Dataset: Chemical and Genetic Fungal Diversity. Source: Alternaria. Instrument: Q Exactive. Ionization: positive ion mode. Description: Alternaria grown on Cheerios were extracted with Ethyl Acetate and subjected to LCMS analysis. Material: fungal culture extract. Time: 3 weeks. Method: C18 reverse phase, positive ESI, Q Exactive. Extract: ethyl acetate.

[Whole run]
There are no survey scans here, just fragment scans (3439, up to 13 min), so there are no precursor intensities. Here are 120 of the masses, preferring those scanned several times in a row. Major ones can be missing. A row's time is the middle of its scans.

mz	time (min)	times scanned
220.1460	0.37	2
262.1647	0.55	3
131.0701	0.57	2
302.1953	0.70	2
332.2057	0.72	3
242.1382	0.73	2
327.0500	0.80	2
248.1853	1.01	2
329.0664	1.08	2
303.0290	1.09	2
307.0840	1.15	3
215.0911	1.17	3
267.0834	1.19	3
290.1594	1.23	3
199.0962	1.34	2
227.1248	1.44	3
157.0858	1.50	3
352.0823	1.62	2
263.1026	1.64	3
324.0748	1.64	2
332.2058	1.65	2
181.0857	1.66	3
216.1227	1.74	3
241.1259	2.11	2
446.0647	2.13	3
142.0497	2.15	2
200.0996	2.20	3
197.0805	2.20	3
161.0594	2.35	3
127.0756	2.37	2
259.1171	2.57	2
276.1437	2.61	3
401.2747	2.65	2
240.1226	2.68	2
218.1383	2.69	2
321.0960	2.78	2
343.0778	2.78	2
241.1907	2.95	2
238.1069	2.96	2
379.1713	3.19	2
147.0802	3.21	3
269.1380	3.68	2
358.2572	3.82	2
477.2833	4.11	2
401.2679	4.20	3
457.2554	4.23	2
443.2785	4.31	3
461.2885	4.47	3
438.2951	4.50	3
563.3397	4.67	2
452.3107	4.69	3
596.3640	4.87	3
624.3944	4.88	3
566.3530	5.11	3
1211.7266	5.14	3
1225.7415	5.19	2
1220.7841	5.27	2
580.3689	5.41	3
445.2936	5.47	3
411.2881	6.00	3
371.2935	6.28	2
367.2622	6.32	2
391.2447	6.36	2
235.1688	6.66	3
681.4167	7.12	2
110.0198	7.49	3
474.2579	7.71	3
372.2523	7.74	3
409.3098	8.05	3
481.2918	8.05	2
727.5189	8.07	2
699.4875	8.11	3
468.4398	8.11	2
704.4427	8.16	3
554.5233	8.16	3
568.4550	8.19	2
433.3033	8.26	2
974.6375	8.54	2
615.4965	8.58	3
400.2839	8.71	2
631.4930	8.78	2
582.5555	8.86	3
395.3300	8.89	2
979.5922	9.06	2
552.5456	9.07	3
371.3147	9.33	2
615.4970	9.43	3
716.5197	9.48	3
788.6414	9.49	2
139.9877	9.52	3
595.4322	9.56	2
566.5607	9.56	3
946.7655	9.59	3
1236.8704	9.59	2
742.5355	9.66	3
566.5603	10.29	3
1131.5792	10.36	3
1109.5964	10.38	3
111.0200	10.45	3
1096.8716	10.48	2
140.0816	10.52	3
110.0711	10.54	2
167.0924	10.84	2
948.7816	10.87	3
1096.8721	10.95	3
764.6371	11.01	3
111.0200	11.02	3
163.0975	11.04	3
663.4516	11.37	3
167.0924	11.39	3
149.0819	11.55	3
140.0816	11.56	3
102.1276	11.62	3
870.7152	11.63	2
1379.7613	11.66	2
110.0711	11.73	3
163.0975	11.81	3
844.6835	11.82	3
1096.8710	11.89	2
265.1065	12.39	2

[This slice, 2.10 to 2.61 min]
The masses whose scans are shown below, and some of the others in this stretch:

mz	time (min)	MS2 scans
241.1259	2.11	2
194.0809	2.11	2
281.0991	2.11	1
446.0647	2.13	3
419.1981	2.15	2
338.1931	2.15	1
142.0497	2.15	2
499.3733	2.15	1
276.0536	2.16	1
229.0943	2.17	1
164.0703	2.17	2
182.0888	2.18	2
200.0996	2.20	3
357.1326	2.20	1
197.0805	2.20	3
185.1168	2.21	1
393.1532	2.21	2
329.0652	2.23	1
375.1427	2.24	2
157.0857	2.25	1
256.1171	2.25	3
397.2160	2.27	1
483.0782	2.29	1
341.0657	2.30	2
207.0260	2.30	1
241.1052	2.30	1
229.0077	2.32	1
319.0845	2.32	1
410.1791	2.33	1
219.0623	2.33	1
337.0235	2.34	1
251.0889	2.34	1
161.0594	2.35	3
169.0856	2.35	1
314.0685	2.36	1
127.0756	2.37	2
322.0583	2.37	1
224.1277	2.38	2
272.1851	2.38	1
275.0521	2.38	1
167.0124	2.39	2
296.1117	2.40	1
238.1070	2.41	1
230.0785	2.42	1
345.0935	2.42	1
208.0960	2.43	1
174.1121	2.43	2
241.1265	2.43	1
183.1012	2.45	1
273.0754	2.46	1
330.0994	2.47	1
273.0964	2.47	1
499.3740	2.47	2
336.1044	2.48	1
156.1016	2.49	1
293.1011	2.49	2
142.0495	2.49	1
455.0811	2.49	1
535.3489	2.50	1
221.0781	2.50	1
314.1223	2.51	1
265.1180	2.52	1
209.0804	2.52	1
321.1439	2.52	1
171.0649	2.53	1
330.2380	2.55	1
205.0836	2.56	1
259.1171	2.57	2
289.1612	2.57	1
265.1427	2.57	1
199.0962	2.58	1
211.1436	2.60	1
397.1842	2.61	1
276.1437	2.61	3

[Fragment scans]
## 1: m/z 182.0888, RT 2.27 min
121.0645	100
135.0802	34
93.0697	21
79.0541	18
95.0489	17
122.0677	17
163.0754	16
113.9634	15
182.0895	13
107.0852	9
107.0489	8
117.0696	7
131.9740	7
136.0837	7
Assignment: C10H13O3+; most likely C10H12O3 as [M+H]+. No structure assigned. What was isolated is the M+1 isotope of that ion. (p = 0.81)

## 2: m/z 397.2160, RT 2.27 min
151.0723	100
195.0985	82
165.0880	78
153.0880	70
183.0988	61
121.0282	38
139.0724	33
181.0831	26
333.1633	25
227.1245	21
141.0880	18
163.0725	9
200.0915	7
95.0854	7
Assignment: By mass alone: 95.0854 C7H11+. Formula: undetermined. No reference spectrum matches.

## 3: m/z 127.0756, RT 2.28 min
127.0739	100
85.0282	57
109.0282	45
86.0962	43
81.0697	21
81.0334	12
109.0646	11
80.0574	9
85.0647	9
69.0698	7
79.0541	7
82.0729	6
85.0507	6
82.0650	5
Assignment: Mass differences fit H2O to 109.0646, C3H6 to 85.0282, CH2O2 to 81.0697, C2H6O to 81.0334. By mass alone: 109.0646 C7H9O+, 85.0647 C5H9O+, 85.0282 C4H5O2+, 82.0650 C5H8N+, 81.0697 C6H9+, 81.0334 C5H5O+, 79.0541 C6H7+, 69.0698 C5H9+. Formula: undetermined. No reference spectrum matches.

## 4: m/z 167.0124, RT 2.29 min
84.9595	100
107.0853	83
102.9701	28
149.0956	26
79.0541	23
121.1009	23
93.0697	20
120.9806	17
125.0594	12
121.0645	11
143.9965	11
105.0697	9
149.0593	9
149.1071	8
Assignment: Probably not a sample metabolite as such: calcium adduct ion, CaC5H7N2O2+. This scan alone may not settle the call. (p = 0.87)

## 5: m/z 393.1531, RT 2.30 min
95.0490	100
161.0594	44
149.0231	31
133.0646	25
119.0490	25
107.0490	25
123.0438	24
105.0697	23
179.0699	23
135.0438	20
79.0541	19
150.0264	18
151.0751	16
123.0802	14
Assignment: Best ion formula, uncertain: C20H25O8+. (p = 0.81).
Structure candidates, most likely first:
- Vermiculine, CC(=O)CC1CCC(=O)C=CC(=O)OC(CC(C)=O)CCC(=O)C=CC(=O)O1 as [M+H]+ 0.19
- Diplopyrone, CC(O)C1C=CC2OC(=O)C=CC2O1 as [2M+H]+ 0.10
- Diplobifuranylone D, CC(O)C1C=CC(C2C=CC(=O)O2)O1 as [2M+H]+ 0.03
- not listed 0.68
Peaks:
- 79.0541 = C6H7+
- 95.0490 = C6H7O+
- 105.0697 = C8H9+
- 107.0490 = C7H7O+
- 119.0490 = C8H7O+
- 123.0438 = C7H7O2+
- 123.0802 = C8H11O+
- 133.0646 = C9H9O+
- 135.0438 = C8H7O2+
- 149.0231 = C8H5O3+
- 151.0751 = C9H11O2+
- 161.0594 = C10H9O2+
- 179.0699 = C10H11O3+

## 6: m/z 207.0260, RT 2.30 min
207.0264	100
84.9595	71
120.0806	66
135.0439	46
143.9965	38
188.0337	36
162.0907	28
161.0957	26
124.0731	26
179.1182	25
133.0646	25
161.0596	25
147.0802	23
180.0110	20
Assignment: Formula: undetermined. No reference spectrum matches.

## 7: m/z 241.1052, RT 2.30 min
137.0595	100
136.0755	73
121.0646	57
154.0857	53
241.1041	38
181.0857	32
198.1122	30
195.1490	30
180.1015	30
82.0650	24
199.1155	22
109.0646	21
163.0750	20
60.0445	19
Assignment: By mass alone: 136.0755 C8H10NO+, 121.0646 C8H9O+, 109.0646 C7H9O+, 82.0650 C5H8N+, 60.0445 C2H6NO+. Formula: undetermined. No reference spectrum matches.

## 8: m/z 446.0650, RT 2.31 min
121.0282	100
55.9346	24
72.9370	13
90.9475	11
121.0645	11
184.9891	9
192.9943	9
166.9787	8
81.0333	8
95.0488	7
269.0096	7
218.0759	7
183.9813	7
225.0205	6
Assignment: By mass alone: 121.0645 C8H9O+, 95.0488 C6H7O+, 81.0333 C5H5O+. Candidate ion formulas, none certain: C19H16N3O8S+, score 0.11. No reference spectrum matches.

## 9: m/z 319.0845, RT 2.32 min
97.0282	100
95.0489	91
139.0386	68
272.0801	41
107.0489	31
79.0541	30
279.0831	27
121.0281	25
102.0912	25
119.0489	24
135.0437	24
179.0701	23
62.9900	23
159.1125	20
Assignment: Best ion formula, uncertain: C13H19O7S+. (p = 0.63).
Peaks:
- 62.9900 = CH3OS+
- 79.0541 = C6H7+
- 95.0489 = C6H7O+
- 97.0282 = C5H5O2+
- 107.0489 = C7H7O+
- 119.0489 = C8H7O+
- 121.0281 = C7H5O2+ (C6H14O5S lost)
- 135.0437 = C8H7O2+ (C5H12O5S lost)
- 139.0386 = C7H7O3+ (C6H12O4S lost)
- 179.0701 = C10H11O3+ (C3H8O4S lost)

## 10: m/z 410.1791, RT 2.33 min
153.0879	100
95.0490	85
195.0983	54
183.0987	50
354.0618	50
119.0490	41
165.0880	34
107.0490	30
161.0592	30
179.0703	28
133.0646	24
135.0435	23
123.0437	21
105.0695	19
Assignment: By mass alone: 123.0437 C7H7O2+, 107.0490 C7H7O+, 105.0695 C8H9+, 95.0490 C6H7O+. Formula: undetermined. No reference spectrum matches.

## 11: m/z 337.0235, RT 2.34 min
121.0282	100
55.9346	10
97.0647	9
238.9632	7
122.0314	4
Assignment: By mass alone: 97.0647 C6H9O+. Candidate ion formulas, none certain: C12H9N4O6S+, score 0.12. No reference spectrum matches.

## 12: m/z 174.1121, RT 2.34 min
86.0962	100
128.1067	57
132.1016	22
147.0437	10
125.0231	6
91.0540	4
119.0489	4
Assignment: [M+H]+ of C8H15NO3; a weak lead is N-acetyl-l-leucine, CC(=O)NC(CC(C)C)C(=O)O or something close to it. (p = 0.63). Likely class: Carboxylic acids and derivatives.
Peaks:
- 86.0962 = C5H12N+ (C3H4O3 lost)
- 91.0540 = C7H7+
- 128.1067 = C7H14NO+ (CH2O2 lost)
- 132.1016 = C6H14NO2+ (C2H2O lost)

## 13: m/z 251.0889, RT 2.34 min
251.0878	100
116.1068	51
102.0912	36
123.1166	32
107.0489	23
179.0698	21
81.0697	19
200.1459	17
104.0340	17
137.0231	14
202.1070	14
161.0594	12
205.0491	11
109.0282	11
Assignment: By mass alone: 123.1166 C9H15+, 116.1068 C6H14NO+, 109.0282 C6H5O2+, 107.0489 C7H7O+, 104.0340 C3H6NO3+, 102.0912 C5H12NO+, 81.0697 C6H9+. Formula: undetermined. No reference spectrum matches.

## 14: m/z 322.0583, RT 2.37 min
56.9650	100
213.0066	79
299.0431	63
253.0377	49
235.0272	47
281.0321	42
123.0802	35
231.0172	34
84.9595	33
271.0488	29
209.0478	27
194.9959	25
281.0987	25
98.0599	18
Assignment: Probably not a sample metabolite as such: calcium adduct ion, CaC13H16NO6+. (p = 0.72)

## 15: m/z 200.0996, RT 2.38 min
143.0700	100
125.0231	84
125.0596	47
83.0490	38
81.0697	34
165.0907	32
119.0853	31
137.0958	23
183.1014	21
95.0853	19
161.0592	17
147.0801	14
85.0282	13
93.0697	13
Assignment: Formula: undetermined. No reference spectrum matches.

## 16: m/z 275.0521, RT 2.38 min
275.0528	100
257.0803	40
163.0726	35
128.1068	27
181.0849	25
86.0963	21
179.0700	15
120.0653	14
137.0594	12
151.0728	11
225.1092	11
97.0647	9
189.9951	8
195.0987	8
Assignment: By mass alone: 120.0653 C4H10NO3+, 97.0647 C6H9O+. Formula: undetermined. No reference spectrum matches.

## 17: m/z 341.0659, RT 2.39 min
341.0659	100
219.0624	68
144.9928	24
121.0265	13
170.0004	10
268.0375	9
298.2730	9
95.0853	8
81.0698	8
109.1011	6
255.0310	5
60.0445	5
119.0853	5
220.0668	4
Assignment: C13H18NaO7S+; most likely C13H18O7S as [M+Na]+. No structure assigned. (p = 0.89).
Peaks:
- 81.0698 = C6H9+
- 95.0853 = C7H11+
- 109.1011 = C8H13+
- 119.0853 = C9H11+
- 121.0265 = C5H6NaO2+
- 144.9928 = C3H6NaO3S+ (C10H12O4 lost)
- 219.0624 = C10H12NaO4+ (C3H6O3S lost)
- 255.0310 = C11H11O5S+
- 268.0375 = C10H13NaO5S+•
- 341.0659 = C13H18NaO7S+ precursor

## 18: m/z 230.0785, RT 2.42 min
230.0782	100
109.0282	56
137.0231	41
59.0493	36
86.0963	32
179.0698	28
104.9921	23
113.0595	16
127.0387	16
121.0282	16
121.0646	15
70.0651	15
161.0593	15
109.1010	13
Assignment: C11H13NNaO3+; most likely C11H13NO3 as [M+Na]+. No structure assigned. (p = 0.79).
Peaks:
- 59.0493 = C3H7O+ (C8H6NNaO2 lost)
- 70.0651 = C4H8N+ (C7H5NaO3 lost)
- 109.0282 = C6H5O2+ (C5H8NNaO lost)
- 109.1010 = C8H13+ (C3NNaO3 lost)
- 113.0595 = C6H9O2+ (C5H4NNaO lost)
- 121.0282 = C7H5O2+ (C4H8NNaO lost)
- 121.0646 = C8H9O+ (C3H4NNaO2 lost)
- 127.0387 = C6H7O3+ (C5H6NNa lost)
- 137.0231 = C7H5O3+ (C4H8NNa lost)
- 161.0593 = C10H9O2+ (CH4NNaO lost)
- 179.0698 = C10H11O3+ (CH2NNa lost)
- 230.0782 = C11H13NNaO3+ precursor

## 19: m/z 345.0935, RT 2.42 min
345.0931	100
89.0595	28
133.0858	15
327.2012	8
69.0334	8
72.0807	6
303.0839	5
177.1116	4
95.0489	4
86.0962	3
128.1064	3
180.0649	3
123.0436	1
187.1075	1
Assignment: Mass differences fit C2H2O to 303.0839. By mass alone: 133.0858 C6H13O3+, 128.1064 C7H14NO+, 95.0489 C6H7O+, 89.0595 C4H9O2+, 86.0962 C5H12N+, 72.0807 C4H10N+, 69.0334 C4H5O+. Formula: undetermined. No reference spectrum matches.

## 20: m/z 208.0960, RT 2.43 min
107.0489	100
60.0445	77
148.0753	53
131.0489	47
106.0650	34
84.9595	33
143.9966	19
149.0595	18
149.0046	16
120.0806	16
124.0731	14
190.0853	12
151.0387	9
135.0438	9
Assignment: [M+H]+ of C11H13NO3, probably 3-acetamido-3-phenylpropanoic acid, CC(=O)NC(CC(=O)O)c1ccccc1. (p = 0.70).
Structure candidates for C11H13NO3 [M+H]+, most likely first:
- 3-acetamido-3-phenylpropanoic acid, CC(=O)NC(CC(=O)O)c1ccccc1 0.70
- not listed 0.30
Peaks:
- 60.0445 = C2H6NO+ (C9H8O2 lost)
- 106.0650 = C7H8N+ (C4H6O3 lost)
- 107.0489 = C7H7O+ (C4H7NO2 lost)
- 120.0806 = C8H10N+ (C3H4O3 lost)
- 131.0489 = C9H7O+ (C2H7NO2 lost)
- 135.0438 = C8H7O2+ (C3H7NO lost)
- 148.0753 = C9H10NO+ (piece *C(NC(C)=O)c1ccccc1)
- 149.0595 = C9H9O2+ (piece *C(CC(=O)O)c1ccccc1)
- 151.0387 = C8H7O3+ (C3H7N lost)
- 190.0853 = C11H12NO2+ (H2O lost)

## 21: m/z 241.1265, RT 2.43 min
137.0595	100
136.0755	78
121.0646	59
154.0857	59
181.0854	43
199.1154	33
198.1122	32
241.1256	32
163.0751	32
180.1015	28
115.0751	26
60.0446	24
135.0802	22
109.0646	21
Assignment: The ion at 121.0646 would be the monomer if this is a proton-bound dimer. Mass differences fit C2H2O to 199.1154. By mass alone: 137.0595 C8H9O2+, 135.0802 C9H11O+, 121.0646 C8H9O+, 115.0751 C6H11O2+, 109.0646 C7H9O+, 60.0446 C2H6NO+. Formula: undetermined. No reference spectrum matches.

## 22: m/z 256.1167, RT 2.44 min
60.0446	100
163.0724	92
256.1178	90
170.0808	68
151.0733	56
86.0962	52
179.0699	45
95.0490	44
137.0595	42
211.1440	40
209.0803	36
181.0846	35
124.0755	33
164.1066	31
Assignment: Best ion formula, uncertain: C12H18NO5+. (p = 0.59).
Peaks:
- 60.0446 = C2H6NO+ (C10H12O4 lost)
- 86.0962 = C5H12N+ (C7H6O5 lost)
- 95.0490 = C6H7O+ (C6H11NO4 lost)
- 124.0755 = C7H10NO+ (C5H8O4 lost)
- 137.0595 = C8H9O2+ (C4H9NO3 lost)
- 164.1066 = C10H14NO+ (C2H4O4 lost)
- 170.0808 = C8H12NO3+ (C4H6O2 lost)
- 179.0699 = C10H11O3+ (C2H7NO2 lost)
- 209.0803 = C11H13O4+ (CH5NO lost)
- 256.1178 = C12H18NO5+ precursor

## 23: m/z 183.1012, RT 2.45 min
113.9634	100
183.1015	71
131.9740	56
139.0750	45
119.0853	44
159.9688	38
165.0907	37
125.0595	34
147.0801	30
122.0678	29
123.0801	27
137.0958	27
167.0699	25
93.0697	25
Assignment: C10H15O3+; most likely C10H14O3 as [M+H]+. No structure assigned. (p = 0.78).
Structure candidates for C10H14O3 [M+H]+, most likely first:
- Ramulosin, CC1CC2CCCC(O)=C2C(=O)O1 0.10
- not listed 0.90
Peaks:
- 93.0697 = C7H9+ (C3H6O3 lost)
- 119.0853 = C9H11+ (CH2O2 + H2O lost)
- 123.0801 = C8H11O+ (C2H4O2 lost)
- 125.0595 = C7H9O2+ (C3H6O lost)
- 137.0958 = C9H13O+ (CH2O2 lost)
- 139.0750 = C8H11O2+ (C2H4O lost)
- 147.0801 = C10H11O+ (2 H2O lost)
- 165.0907 = C10H13O2+ (H2O lost)
- 167.0699 = C9H11O3+ (CH4 lost)
- 183.1015 = C10H15O3+ precursor

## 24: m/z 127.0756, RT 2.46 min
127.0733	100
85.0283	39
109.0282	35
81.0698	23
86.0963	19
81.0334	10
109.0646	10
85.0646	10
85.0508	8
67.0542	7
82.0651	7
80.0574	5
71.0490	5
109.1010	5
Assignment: Mass differences fit H2O to 109.0646, C3H6 to 85.0283, CH2O2 to 81.0698, C2H6O to 81.0334. By mass alone: 109.0646 C7H9O+, 85.0646 C5H9O+, 85.0283 C4H5O2+, 82.0651 C5H8N+, 81.0698 C6H9+, 81.0334 C5H5O+, 71.0490 C4H7O+, 67.0542 C5H7+. Formula: undetermined. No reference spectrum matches.

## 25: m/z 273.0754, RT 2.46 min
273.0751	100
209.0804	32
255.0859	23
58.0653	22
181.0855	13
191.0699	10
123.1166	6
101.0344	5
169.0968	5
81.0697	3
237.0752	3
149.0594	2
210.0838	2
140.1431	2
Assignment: C15H13O5+; most likely C15H12O5 as [M+H]+. No structure assigned.

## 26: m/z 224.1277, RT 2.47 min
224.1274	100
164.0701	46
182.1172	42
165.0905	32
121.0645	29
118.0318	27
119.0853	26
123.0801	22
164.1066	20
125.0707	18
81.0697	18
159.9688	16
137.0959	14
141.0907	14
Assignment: Ion formula C12H18NO3+; adduct and structure open. This scan alone may not settle the call. (p = 0.97).
Peaks:
- 81.0697 = C6H9+ (C6H9NO3 lost)
- 119.0853 = C9H11+ (C3H7NO3 lost)
- 121.0645 = C8H9O+ (C4H9NO2 lost)
- 123.0801 = C8H11O+ (C4H7NO2 lost)
- 137.0959 = C9H13O+ (C3H5NO2 lost)
- 141.0907 = C8H13O2+ (C4H5NO lost)
- 164.0701 = C9H10NO2+ (C3H8O lost)
- 164.1066 = C10H14NO+ (C2H4O2 lost)
- 165.0905 = C10H13O2+ (C2H5NO lost)
- 182.1172 = C10H16NO2+ (C2H2O lost)
- 224.1274 = C12H18NO3+ precursor

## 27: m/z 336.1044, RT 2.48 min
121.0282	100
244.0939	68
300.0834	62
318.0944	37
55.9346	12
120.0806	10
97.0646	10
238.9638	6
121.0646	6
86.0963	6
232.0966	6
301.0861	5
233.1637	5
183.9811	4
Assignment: C14H19NNaO7+; most likely C14H19NO7 as [M+Na]+. No structure assigned. This ion alone may not settle the call. (p = 0.88).
Peaks:
- 86.0963 = C5H12N+
- 97.0646 = C6H9O+
- 120.0806 = C8H10N+
- 121.0282 = C7H5O2+
- 121.0646 = C8H9O+
- 232.0966 = C13H14NO3+
- 244.0939 = C12H15NNaO3+ (C2H4O4 lost)
- 318.0944 = C14H17NNaO6+ (H2O lost)

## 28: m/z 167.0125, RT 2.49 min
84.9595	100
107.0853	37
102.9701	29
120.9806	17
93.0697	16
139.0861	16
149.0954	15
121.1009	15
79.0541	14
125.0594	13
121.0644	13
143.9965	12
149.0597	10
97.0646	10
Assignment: Likely inorganic or metal-containing ion. This scan alone may not settle the call. (p = 0.78)

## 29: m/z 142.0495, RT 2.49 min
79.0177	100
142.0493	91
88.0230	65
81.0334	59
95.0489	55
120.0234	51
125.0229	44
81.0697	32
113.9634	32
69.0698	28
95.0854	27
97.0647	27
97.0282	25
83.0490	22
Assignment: Ion formula C6H8NO3+; adduct and structure open.

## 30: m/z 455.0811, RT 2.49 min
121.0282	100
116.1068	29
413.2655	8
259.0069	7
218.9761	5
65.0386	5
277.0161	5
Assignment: By mass alone: 116.1068 C6H14NO+, 65.0386 C5H5+. Formula: undetermined. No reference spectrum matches.

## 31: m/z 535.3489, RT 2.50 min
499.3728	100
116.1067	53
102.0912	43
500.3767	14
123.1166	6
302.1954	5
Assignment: Mass differences fit HCl to 499.3728. By mass alone: 123.1166 C9H15+, 116.1067 C6H14NO+, 102.0912 C5H12NO+. Formula: undetermined. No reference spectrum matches.

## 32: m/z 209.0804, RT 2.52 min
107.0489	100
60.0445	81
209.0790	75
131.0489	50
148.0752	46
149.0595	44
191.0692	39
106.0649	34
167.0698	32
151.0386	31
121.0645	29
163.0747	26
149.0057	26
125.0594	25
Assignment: Mass differences fit H2O to 191.0692, C2H2O to 167.0698, CH2O2 to 163.0747, C2H4O2 to 149.0595. By mass alone: 125.0594 C7H9O2+, 121.0645 C8H9O+, 107.0489 C7H7O+, 106.0649 C7H8N+, 60.0445 C2H6NO+. Formula: undetermined. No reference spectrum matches.

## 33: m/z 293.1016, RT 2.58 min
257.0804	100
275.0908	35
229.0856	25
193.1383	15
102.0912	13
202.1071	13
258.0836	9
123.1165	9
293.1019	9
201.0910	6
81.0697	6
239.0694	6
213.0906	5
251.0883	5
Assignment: [M+H]+ of C15H16O6, probably Altenuene, COc1cc(O)c2c(c1)C1=CC(O)C(O)CC1(C)OC2=O. (p = 0.89).
Structure candidates for C15H16O6 [M+H]+, most likely first:
- Altenuene, COc1cc(O)c2c(c1)C1=CC(O)C(O)CC1(C)OC2=O 0.89
- not listed 0.11
Peaks:
- 81.0697 = C6H9+
- 201.0910 = C13H13O2+ (C2H4O4 lost)
- 213.0906 = C14H13O2+ (CH4O4 lost)
- 229.0856 = C14H13O3+ (CH2O2 + H2O lost)
- 239.0694 = C15H11O3+ (3 H2O lost)
- 257.0804 = C15H13O4+ (2 H2O lost)
- 275.0908 = C15H15O5+ (H2O lost)
- 293.1019 = C15H17O6+ precursor

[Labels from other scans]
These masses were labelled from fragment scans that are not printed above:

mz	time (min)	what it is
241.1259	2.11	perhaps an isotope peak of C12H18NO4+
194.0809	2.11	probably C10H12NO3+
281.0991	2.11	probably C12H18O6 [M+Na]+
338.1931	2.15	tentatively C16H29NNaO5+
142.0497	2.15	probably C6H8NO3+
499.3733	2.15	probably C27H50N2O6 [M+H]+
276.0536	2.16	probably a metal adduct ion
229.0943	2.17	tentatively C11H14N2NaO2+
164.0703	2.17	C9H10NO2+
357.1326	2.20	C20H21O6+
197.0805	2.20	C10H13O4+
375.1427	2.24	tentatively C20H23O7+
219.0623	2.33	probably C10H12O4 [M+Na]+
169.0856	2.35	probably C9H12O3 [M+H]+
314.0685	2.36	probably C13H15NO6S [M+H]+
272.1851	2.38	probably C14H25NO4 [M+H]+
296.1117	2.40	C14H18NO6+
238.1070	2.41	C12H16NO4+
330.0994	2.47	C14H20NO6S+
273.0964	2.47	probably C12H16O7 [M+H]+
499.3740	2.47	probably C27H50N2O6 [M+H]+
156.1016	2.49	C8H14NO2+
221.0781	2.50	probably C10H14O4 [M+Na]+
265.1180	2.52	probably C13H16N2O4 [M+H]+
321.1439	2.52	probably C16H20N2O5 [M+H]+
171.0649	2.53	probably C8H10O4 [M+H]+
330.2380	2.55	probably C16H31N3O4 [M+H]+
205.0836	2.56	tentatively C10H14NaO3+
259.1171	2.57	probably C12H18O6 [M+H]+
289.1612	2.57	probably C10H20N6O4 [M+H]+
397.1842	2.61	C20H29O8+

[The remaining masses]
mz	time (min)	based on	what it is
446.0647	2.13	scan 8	no label
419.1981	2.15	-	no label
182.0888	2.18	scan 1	perhaps an isotope peak of C10H13O3+
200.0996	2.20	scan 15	no label
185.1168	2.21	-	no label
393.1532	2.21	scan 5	tentatively C20H25O8+
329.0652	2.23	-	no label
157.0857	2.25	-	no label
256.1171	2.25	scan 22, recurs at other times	tentatively C12H18NO5+ (perhaps background, or a peak's tail)
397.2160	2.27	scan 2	no label
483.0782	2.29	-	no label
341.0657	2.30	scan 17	probably C13H18O7S [M+Na]+
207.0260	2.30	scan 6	no label
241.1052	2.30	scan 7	no label
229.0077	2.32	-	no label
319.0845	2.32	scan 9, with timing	probably [M+H]+ of the molecule that gives 341.0657 (C13H18O7S)
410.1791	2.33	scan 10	no label
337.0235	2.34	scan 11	no label
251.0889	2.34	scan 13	no label
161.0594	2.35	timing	probably [M+H-2H2O]+ of the molecule that gives 219.0623 (C10H12O4)
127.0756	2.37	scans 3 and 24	no label
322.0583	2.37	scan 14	probably a calcium adduct ion
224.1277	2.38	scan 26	probably C12H18NO3+
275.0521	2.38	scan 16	no label
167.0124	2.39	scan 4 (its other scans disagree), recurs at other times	probably a calcium adduct ion (perhaps background, or a peak's tail)
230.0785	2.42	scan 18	probably C11H13NO3 [M+Na]+
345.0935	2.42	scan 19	no label
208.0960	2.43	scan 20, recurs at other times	likely 3-acetamido-3-phenylpropanoic acid, C11H13NO3 [M+H]+ (perhaps background, or a peak's tail)
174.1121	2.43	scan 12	tentatively N-acetyl-l-leucine or an isomer, C8H15NO3 [M+H]+
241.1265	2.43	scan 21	no label
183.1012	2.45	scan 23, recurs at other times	probably C10H14O3 [M+H]+ (perhaps background, or a peak's tail)
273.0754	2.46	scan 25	probably C15H12O5 [M+H]+
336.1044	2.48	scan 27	probably C14H19NO7 [M+Na]+
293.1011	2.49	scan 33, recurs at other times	likely Altenuene, C15H16O6 [M+H]+ (perhaps background, or a peak's tail)
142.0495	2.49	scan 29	probably C6H8NO3+
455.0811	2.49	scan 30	no label
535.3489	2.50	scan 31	no label
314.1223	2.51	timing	probably [M+H]+ of the molecule that gives 336.1044 (C14H19NO7)
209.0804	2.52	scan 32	no label
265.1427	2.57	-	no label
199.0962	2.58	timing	probably [M+H]+ of the molecule that gives 221.0781 (C10H14O4)
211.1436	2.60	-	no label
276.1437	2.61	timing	probably [M+NH4]+ of the molecule that gives 259.1171 (C12H18O6)

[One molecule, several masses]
- At 2.30 min, 2 masses probably come from one molecule, C13H18O7S: 341.0657 [M+Na]+ and 319.0845 [M+H]+.
- At 2.33 min, 2 masses probably come from one molecule, C10H12O4: 219.0623 [M+Na]+ and 161.0594 [M+H-2H2O]+.
- At 2.48 min, 2 masses probably come from one molecule, C14H19NO7: 336.1044 [M+Na]+ and 314.1223 [M+H]+.
- At 2.50 min, 2 masses probably come from one molecule, C10H14O4: 221.0781 [M+Na]+ and 199.0962 [M+H]+.
- At 2.57 min, 2 masses probably come from one molecule, C12H18O6: 259.1171 [M+H]+ and 276.1437 [M+NH4]+.